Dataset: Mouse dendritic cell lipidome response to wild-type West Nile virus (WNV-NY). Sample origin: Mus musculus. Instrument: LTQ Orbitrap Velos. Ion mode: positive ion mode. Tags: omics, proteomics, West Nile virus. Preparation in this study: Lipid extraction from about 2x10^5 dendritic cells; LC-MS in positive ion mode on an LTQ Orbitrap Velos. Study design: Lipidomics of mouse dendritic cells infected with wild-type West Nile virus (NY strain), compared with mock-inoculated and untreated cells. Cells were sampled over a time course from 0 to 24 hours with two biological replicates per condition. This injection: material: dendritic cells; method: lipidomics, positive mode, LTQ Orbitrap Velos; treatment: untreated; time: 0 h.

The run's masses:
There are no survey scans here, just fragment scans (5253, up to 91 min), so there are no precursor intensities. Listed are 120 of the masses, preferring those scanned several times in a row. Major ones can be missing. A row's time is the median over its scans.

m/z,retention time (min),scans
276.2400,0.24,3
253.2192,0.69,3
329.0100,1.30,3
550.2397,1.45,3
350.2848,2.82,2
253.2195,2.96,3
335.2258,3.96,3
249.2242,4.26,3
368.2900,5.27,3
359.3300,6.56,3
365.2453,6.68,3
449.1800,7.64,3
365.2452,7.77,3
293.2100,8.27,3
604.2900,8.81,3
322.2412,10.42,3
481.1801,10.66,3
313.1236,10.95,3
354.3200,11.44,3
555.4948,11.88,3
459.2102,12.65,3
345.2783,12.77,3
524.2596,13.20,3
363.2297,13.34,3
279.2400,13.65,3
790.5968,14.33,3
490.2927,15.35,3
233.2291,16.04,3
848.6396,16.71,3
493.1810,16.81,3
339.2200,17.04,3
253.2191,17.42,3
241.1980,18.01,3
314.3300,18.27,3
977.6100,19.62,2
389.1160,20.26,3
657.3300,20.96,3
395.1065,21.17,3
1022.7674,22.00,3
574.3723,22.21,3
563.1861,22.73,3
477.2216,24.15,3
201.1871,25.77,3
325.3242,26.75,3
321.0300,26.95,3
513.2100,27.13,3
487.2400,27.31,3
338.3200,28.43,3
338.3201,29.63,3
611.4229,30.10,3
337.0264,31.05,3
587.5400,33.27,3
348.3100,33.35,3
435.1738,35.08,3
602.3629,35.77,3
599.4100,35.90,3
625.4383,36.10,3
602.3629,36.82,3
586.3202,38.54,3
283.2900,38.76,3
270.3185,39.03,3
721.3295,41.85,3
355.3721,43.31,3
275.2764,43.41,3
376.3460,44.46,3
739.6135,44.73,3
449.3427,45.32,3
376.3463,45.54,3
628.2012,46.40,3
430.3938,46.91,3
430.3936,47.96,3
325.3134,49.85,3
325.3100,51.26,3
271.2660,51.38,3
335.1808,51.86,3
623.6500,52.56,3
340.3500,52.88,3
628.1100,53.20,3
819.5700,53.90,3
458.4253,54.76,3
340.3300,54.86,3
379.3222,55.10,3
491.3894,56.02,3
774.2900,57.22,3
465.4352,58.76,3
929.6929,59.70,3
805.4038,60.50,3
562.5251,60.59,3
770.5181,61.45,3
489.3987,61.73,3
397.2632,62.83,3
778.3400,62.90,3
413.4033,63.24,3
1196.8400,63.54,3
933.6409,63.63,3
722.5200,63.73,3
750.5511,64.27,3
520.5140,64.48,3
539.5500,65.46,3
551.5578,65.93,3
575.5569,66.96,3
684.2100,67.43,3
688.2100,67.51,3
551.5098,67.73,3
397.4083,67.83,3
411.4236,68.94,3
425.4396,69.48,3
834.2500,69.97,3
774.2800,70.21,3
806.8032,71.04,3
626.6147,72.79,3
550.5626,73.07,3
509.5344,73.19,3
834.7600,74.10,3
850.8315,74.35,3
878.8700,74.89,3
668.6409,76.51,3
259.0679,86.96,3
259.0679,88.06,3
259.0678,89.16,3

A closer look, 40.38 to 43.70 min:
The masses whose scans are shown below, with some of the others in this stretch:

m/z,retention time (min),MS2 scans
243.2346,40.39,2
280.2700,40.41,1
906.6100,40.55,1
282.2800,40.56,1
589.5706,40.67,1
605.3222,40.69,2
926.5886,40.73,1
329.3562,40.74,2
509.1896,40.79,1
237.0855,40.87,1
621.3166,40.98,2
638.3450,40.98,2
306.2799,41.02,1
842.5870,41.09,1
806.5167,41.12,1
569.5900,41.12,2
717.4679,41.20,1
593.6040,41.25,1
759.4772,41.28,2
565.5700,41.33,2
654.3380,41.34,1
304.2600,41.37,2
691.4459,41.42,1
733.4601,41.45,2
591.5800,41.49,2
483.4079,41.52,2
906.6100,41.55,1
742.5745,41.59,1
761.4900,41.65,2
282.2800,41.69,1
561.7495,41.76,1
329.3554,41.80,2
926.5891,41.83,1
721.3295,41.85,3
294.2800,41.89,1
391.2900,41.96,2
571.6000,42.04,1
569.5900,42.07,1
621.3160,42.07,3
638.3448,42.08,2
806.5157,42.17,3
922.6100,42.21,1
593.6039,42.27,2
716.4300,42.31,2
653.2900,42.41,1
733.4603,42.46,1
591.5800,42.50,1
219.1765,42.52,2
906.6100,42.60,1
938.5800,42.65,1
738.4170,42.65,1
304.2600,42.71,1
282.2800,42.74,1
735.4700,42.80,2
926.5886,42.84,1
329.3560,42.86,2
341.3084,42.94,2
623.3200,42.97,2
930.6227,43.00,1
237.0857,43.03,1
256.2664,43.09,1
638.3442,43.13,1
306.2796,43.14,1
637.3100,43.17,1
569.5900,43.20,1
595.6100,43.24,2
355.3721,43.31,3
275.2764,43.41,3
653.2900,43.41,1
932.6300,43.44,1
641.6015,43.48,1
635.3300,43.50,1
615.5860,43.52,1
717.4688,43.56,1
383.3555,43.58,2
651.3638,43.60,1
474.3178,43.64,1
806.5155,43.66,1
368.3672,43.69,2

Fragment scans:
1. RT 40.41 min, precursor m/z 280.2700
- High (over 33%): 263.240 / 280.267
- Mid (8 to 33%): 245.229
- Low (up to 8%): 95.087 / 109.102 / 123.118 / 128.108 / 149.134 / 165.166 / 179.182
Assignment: No annotation.

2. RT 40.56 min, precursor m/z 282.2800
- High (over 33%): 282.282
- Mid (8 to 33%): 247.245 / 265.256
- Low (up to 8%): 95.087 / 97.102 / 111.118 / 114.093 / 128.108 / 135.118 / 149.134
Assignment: Tentatively the lipid FA 18:1 amide (C18H35NO, [M+H]+).
Assigned peaks: 282.282 = precursor | 265.256 = C18H33O+ | 247.245 = C18H31+ | 149.134 = C11H17+ | 135.118 = C10H15+ | 128.108 = C7H14NO+ | 114.093 = C6H12NO+ | 111.118 = C8H15+ | 97.102 = C7H13+ | 95.087 = C7H11+

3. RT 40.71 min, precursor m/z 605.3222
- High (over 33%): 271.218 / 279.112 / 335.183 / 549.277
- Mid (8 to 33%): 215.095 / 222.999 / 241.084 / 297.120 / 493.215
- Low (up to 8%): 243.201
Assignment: The ion is C33H51O6P2+. This scan alone may not settle the call.

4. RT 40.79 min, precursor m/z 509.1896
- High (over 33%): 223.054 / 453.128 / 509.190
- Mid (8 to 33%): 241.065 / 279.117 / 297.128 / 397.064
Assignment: Reads as metal adduct ion.

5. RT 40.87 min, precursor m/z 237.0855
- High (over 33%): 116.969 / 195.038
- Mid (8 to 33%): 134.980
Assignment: Reads as calcium adduct ion (CaC8H21O3S+).

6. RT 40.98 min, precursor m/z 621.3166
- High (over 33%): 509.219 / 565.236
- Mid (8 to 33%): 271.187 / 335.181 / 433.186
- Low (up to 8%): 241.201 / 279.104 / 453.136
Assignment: The ion is C33H51O7P2+. This scan alone may not settle the call.

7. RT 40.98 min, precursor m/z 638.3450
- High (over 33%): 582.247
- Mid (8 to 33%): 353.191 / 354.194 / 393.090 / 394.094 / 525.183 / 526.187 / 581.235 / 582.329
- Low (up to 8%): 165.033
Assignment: Ion formula probably C33H54NO7P2+. Another ion of the same compound would help confirm this. Some main peaks are unassigned, so the spectrum may be mixed.

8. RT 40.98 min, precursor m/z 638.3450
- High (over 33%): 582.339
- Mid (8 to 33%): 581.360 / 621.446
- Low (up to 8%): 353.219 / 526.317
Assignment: Ion formula probably C33H54NO7P2+. Another ion of the same compound would help confirm this. Some main peaks are unassigned, so the spectrum may be mixed.

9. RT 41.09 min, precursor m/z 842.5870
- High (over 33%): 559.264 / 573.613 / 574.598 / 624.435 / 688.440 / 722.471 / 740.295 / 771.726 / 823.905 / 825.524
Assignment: Not annotated.

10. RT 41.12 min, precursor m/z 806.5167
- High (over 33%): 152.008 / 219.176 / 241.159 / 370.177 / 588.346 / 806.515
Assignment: [M+Na]+ of C48H69N3O6; a weak lead is CC(C)Cc1cc(Cn2c(=O)n(Cc3cc(CC(C)C)c(O)c(C(C)(C)C)c3)c(=O)n(Cc3cc(CC(C)C)c(O)c(C(C)(C)C)c3)c2=O)cc(C(C)(C)C)c1O or something close to it. Class: Benzene and substituted derivatives.
Assigned peaks: 806.515 = precursor | 219.176 = C15H23O+ | 152.008 = C3H3N3NaO3+

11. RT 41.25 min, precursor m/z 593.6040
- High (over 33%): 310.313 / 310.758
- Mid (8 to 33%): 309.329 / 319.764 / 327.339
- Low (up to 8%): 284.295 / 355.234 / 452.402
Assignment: [M+H]+ of C38H76N2O2; a weak lead is CCCCCCCCCCCCCCCCCC(=O)NCCNC(=O)CCCCCCCCCCCCCCCCC or something close to it.
Assigned peaks: 327.339 = C20H43N2O+ | 310.313 = C20H40NO+ | 309.329 = C20H41N2+

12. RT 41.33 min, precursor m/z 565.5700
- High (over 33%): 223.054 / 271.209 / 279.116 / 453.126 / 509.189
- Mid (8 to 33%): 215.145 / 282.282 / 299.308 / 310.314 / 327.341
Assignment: Ion formula probably C36H73N2O2+.

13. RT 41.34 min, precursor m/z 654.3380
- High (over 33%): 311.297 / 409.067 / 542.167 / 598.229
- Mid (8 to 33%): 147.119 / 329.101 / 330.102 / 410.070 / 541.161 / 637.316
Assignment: Losses from the precursor: NH3 to 637.316. By mass alone: 147.119 C11H15+.

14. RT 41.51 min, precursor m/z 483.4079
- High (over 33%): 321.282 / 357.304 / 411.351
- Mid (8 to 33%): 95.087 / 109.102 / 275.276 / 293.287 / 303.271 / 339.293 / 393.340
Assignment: By mass alone: 109.102 C8H13+, 95.087 C7H11+. Candidate ion formulas, none certain: C29H55O5+, score 0.46.

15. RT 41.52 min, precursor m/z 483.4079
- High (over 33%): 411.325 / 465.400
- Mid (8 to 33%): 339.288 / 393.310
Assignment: Losses from the precursor: H2O to 465.400. Candidate ion formulas, none certain: C30H51N4O+, score 0.09.

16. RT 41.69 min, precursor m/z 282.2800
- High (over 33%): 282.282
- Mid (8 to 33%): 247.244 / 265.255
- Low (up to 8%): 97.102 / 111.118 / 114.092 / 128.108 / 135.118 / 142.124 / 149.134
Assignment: Tentatively the lipid FA 18:1 amide (C18H35NO, [M+H]+).
Assigned peaks: 282.282 = precursor | 265.255 = C18H33O+ | 247.244 = C18H31+ | 149.134 = C11H17+ | 142.124 = C8H16NO+ | 135.118 = C10H15+ | 128.108 = C7H14NO+ | 114.092 = C6H12NO+ | 111.118 = C8H15+ | 97.102 = C7H13+

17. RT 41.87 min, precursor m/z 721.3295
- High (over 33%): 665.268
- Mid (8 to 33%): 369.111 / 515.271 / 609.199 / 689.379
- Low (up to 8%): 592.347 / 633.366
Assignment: Losses from the precursor: C4H8 to 665.268. Candidate ion formulas, none certain: C35H54NaO12S+, score 0.18.

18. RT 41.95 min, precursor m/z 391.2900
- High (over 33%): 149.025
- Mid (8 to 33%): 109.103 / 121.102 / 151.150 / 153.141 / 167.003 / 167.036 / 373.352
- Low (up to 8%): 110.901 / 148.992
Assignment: Ion formula probably C24H39O4+. Class: Benzene and substituted derivatives.
Assigned peaks: 167.036 = C8H7O4+ | 151.150 = C11H19+ | 149.025 = C8H5O3+ | 121.102 = C9H13+ | 109.103 = C8H13+

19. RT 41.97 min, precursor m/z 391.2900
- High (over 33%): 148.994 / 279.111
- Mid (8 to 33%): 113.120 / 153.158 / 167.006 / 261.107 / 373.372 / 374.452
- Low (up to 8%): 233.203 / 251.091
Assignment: Ion formula probably C24H39O4+. This scan alone may not settle the call. Some main peaks are unassigned, so the spectrum may be mixed.

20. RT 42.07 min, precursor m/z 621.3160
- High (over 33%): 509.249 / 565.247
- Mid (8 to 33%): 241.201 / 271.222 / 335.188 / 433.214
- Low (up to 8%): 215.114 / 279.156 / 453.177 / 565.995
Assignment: The ion is C33H51O7P2+. This scan alone may not settle the call.

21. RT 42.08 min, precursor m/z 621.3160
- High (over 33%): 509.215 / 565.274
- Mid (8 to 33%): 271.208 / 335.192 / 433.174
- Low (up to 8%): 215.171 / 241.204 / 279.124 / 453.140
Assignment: The ion is C33H51O7P2+. This scan alone may not settle the call. Some main peaks are unassigned, so the spectrum may be mixed.

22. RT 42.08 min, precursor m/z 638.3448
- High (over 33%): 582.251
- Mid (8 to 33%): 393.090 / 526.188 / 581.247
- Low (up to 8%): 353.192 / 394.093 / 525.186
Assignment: Ion formula probably C33H54NO7P2+. Another ion of the same compound would help confirm this. Some main peaks are unassigned, so the spectrum may be mixed.

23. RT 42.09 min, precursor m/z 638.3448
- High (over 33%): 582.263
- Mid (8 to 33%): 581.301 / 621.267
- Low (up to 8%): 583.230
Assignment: Ion formula probably C33H54NO7P2+. Another ion of the same compound would help confirm this. Some main peaks are unassigned, so the spectrum may be mixed.

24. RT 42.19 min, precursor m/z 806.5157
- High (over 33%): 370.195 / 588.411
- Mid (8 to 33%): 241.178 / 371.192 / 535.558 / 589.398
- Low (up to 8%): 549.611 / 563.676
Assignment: Likely formula C48H69N3O6 ([M+Na]+, ion C48H69N3NaO6+). Class: Benzene and substituted derivatives. This scan alone may not settle the call.

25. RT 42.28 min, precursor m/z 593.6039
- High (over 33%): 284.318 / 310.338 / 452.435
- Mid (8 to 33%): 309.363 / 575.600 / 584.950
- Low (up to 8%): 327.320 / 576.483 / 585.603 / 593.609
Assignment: [M+H]+ of C38H76N2O2; a weak lead is CCCCCCCCCCCCCCCCCC(=O)NCCNC(=O)CCCCCCCCCCCCCCCCC or something close to it. This scan alone may not settle the call.

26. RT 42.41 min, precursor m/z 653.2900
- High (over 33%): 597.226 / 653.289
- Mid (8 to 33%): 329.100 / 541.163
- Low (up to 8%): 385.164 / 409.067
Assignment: Losses from the precursor: C4H8 to 597.226. Candidate ion formulas, none certain: C36H40F3N2O6+, score 0.31.

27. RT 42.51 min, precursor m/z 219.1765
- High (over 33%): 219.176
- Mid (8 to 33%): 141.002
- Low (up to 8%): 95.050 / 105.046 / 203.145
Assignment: Ion formula probably C15H23O+.

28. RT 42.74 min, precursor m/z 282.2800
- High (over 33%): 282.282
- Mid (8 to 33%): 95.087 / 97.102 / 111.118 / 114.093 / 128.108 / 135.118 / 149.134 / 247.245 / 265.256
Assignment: Tentatively the lipid FA 18:1 amide (C18H35NO, [M+H]+).
Assigned peaks: 282.282 = precursor | 265.256 = C18H33O+ | 247.245 = C18H31+ | 149.134 = C11H17+ | 135.118 = C10H15+ | 128.108 = C7H14NO+ | 114.093 = C6H12NO+ | 111.118 = C8H15+ | 97.102 = C7H13+ | 95.087 = C7H11+

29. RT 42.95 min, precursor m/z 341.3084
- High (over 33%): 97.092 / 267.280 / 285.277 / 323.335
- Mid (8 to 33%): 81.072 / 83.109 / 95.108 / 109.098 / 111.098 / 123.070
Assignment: The ion is C21H41O3+. This scan alone may not settle the call. Some main peaks are unassigned, so the spectrum may be mixed.

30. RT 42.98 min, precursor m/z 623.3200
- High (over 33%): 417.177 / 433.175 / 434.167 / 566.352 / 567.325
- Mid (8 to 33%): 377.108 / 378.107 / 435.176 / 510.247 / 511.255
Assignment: Ion formula probably C33H51O7P2+. The selected precursor is its M+2 isotope peak.

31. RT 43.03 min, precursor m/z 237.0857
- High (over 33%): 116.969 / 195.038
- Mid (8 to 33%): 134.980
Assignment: Reads as calcium adduct ion (CaC8H21O3S+).

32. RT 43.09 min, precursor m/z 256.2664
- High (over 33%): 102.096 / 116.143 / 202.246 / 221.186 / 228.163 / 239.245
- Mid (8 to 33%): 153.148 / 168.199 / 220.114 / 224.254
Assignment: Ion formula probably C16H34NO+. This scan alone may not settle the call. Some main peaks are unassigned, so the spectrum may be mixed.

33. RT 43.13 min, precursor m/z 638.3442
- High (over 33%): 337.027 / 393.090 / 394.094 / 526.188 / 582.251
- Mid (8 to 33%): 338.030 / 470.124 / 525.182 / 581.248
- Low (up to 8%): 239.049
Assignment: Ion formula probably C33H54NO7P2+. Another ion of the same compound would help confirm this. Some main peaks are unassigned, so the spectrum may be mixed.

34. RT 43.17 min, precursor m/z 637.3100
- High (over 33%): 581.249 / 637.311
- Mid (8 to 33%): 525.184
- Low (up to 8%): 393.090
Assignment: Losses from the precursor: C4H8 to 581.249. Candidate ion formulas, none certain: C29H49O15+, score 0.33.

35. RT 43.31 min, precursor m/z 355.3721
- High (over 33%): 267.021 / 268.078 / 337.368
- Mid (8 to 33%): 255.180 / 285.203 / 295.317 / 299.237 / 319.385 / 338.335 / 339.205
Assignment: Reads as siloxane background ion. This scan alone may not settle the call.

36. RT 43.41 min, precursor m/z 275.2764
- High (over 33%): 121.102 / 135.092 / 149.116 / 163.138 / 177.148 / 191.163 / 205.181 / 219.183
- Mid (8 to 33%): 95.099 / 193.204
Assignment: The ion is C20H35+. This scan alone may not settle the call. Some main peaks are unassigned, so the spectrum may be mixed.

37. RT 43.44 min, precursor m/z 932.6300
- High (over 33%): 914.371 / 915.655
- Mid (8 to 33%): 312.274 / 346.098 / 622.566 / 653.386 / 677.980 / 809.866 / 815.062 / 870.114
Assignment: Ion formula probably C49H91NO13P+. Some main peaks are unassigned, so the spectrum may be mixed.

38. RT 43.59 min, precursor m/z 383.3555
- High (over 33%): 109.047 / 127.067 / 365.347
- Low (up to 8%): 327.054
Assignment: The ion is C24H47O3+. This scan alone may not settle the call. Some main peaks are unassigned, so the spectrum may be mixed.

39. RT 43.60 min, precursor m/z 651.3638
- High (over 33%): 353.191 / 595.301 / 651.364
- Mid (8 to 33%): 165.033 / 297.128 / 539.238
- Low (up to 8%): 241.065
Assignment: Losses from the precursor: C4H8 to 595.301. Candidate ion formulas, none certain: C35H57O7P2+, score 0.18.

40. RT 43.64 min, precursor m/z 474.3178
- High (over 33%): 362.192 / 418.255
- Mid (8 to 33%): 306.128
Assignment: Ion formula probably C28H45NO3P+. Class: Benzene and substituted derivatives.
Candidates for C28H44NO3P [M+H]+, with the chance of each: CC(C)(C)c1ccc(OP(N)(=O)Oc2ccc(C(C)(C)C)cc2C(C)(C)C)c(C(C)(C)C)c1 (in silico), p=0.18 | other, p=0.82
Assigned peaks: 418.255 = C24H37NO3P+ | 362.192 = C20H29NO3P+ | 306.128 = C16H21NO3P+

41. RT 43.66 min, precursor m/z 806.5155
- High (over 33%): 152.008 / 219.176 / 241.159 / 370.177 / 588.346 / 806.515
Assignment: [M+Na]+ of C48H69N3O6; a weak lead is CC(C)Cc1cc(Cn2c(=O)n(Cc3cc(CC(C)C)c(O)c(C(C)(C)C)c3)c(=O)n(Cc3cc(CC(C)C)c(O)c(C(C)(C)C)c3)c2=O)cc(C(C)(C)C)c1O or something close to it. Class: Benzene and substituted derivatives.
Assigned peaks: 806.515 = precursor | 219.176 = C15H23O+ | 152.008 = C3H3N3NaO3+

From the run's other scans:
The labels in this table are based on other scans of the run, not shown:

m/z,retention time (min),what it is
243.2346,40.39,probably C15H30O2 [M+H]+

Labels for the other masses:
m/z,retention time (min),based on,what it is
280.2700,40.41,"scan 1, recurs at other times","unknown (perhaps background, or a peak's tail)"
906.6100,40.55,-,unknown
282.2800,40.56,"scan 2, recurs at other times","tentatively FA 18:1 amide, C18H35NO [M+H]+, usually a lab contaminant (perhaps background, or a peak's tail)"
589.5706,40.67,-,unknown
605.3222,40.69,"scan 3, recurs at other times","probably C33H51O6P2+ (perhaps background, or a peak's tail)"
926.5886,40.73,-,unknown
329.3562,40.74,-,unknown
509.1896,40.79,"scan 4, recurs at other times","probably a metal adduct ion (perhaps background, or a peak's tail)"
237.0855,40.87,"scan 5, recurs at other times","probably a calcium adduct ion (perhaps background, or a peak's tail)"
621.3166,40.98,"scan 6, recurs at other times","probably C33H51O7P2+ (perhaps background, or a peak's tail)"
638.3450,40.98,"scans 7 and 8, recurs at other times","tentatively C33H54NO7P2+ (the spectrum may be mixed) (perhaps background, or a peak's tail)"
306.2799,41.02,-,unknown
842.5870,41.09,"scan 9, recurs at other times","unknown (perhaps background, or a peak's tail)"
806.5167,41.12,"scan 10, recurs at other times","tentatively CC(C)Cc1cc(Cn2c(=O)n(Cc3cc(CC(C)C)c(O)c(C(C)(C)C)c3)c(=O)n(Cc3cc(CC(C)C)c(O)c(C(C)(C)C)c3)c2=O)cc(C(C)(C)C)c1O or an isomer, C48H69N3O6 [M+Na]+, usually a lab contaminant (perhaps background, or a peak's tail)"
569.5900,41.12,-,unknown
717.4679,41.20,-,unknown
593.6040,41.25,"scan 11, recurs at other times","tentatively CCCCCCCCCCCCCCCCCC(=O)NCCNC(=O)CCCCCCCCCCCCCCCCC or an isomer, C38H76N2O2 [M+H]+, usually a lab contaminant (perhaps background, or a peak's tail)"
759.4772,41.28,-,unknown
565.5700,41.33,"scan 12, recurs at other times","tentatively C36H73N2O2+ (perhaps background, or a peak's tail)"
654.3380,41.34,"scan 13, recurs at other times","unknown (perhaps background, or a peak's tail)"
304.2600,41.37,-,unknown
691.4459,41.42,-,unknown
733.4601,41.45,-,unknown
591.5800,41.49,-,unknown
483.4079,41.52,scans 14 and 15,unknown
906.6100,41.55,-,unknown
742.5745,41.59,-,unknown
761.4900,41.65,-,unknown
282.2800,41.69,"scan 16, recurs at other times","tentatively FA 18:1 amide, C18H35NO [M+H]+, usually a lab contaminant (perhaps background, or a peak's tail)"
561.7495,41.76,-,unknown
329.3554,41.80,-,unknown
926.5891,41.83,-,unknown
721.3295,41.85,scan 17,unknown
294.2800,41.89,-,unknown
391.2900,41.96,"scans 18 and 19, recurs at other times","tentatively C24H39O4+ (perhaps background, or a peak's tail)"
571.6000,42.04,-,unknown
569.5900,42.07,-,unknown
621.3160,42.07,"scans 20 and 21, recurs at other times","probably C33H51O7P2+ (perhaps background, or a peak's tail)"
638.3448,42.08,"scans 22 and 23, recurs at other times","tentatively C33H54NO7P2+ (the spectrum may be mixed) (perhaps background, or a peak's tail)"
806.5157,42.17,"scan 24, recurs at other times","probably C48H69N3O6 [M+Na]+ (perhaps background, or a peak's tail)"
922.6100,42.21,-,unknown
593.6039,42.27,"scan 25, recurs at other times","tentatively CCCCCCCCCCCCCCCCCC(=O)NCCNC(=O)CCCCCCCCCCCCCCCCC or an isomer, C38H76N2O2 [M+H]+, usually a lab contaminant (perhaps background, or a peak's tail)"
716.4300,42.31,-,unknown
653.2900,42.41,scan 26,unknown
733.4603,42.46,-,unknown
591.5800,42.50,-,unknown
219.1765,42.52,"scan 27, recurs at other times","tentatively C15H23O+ (perhaps background, or a peak's tail)"
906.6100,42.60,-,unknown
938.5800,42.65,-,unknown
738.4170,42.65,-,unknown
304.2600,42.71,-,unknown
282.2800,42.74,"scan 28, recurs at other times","tentatively FA 18:1 amide, C18H35NO [M+H]+, usually a lab contaminant (perhaps background, or a peak's tail)"
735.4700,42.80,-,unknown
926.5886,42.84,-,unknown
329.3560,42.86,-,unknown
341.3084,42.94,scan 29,probably C21H41O3+ (the spectrum may be mixed)
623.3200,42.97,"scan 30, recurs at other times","perhaps an isotope peak of C33H51O7P2+ (perhaps background, or a peak's tail)"
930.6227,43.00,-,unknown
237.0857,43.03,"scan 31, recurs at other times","probably a calcium adduct ion (perhaps background, or a peak's tail)"
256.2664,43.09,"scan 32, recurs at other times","tentatively C16H34NO+ (the spectrum may be mixed) (perhaps background, or a peak's tail)"
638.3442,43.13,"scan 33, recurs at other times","tentatively C33H54NO7P2+ (the spectrum may be mixed) (perhaps background, or a peak's tail)"
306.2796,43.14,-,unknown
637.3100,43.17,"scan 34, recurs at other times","unknown (perhaps background, or a peak's tail)"
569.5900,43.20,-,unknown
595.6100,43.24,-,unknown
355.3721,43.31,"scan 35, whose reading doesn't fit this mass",unknown
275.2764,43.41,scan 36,probably C20H35+ (the spectrum may be mixed)
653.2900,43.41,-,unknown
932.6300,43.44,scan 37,tentatively C49H91NO13P+ (the spectrum may be mixed)
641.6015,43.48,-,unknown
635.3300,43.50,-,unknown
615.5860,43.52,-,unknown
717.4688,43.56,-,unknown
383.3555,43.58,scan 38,probably C24H47O3+ (the spectrum may be mixed)
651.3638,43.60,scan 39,unknown
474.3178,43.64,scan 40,tentatively C28H45NO3P+
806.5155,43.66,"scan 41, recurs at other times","tentatively CC(C)Cc1cc(Cn2c(=O)n(Cc3cc(CC(C)C)c(O)c(C(C)(C)C)c3)c(=O)n(Cc3cc(CC(C)C)c(O)c(C(C)(C)C)c3)c2=O)cc(C(C)(C)C)c1O or an isomer, C48H69N3O6 [M+Na]+, usually a lab contaminant (perhaps background, or a peak's tail)"
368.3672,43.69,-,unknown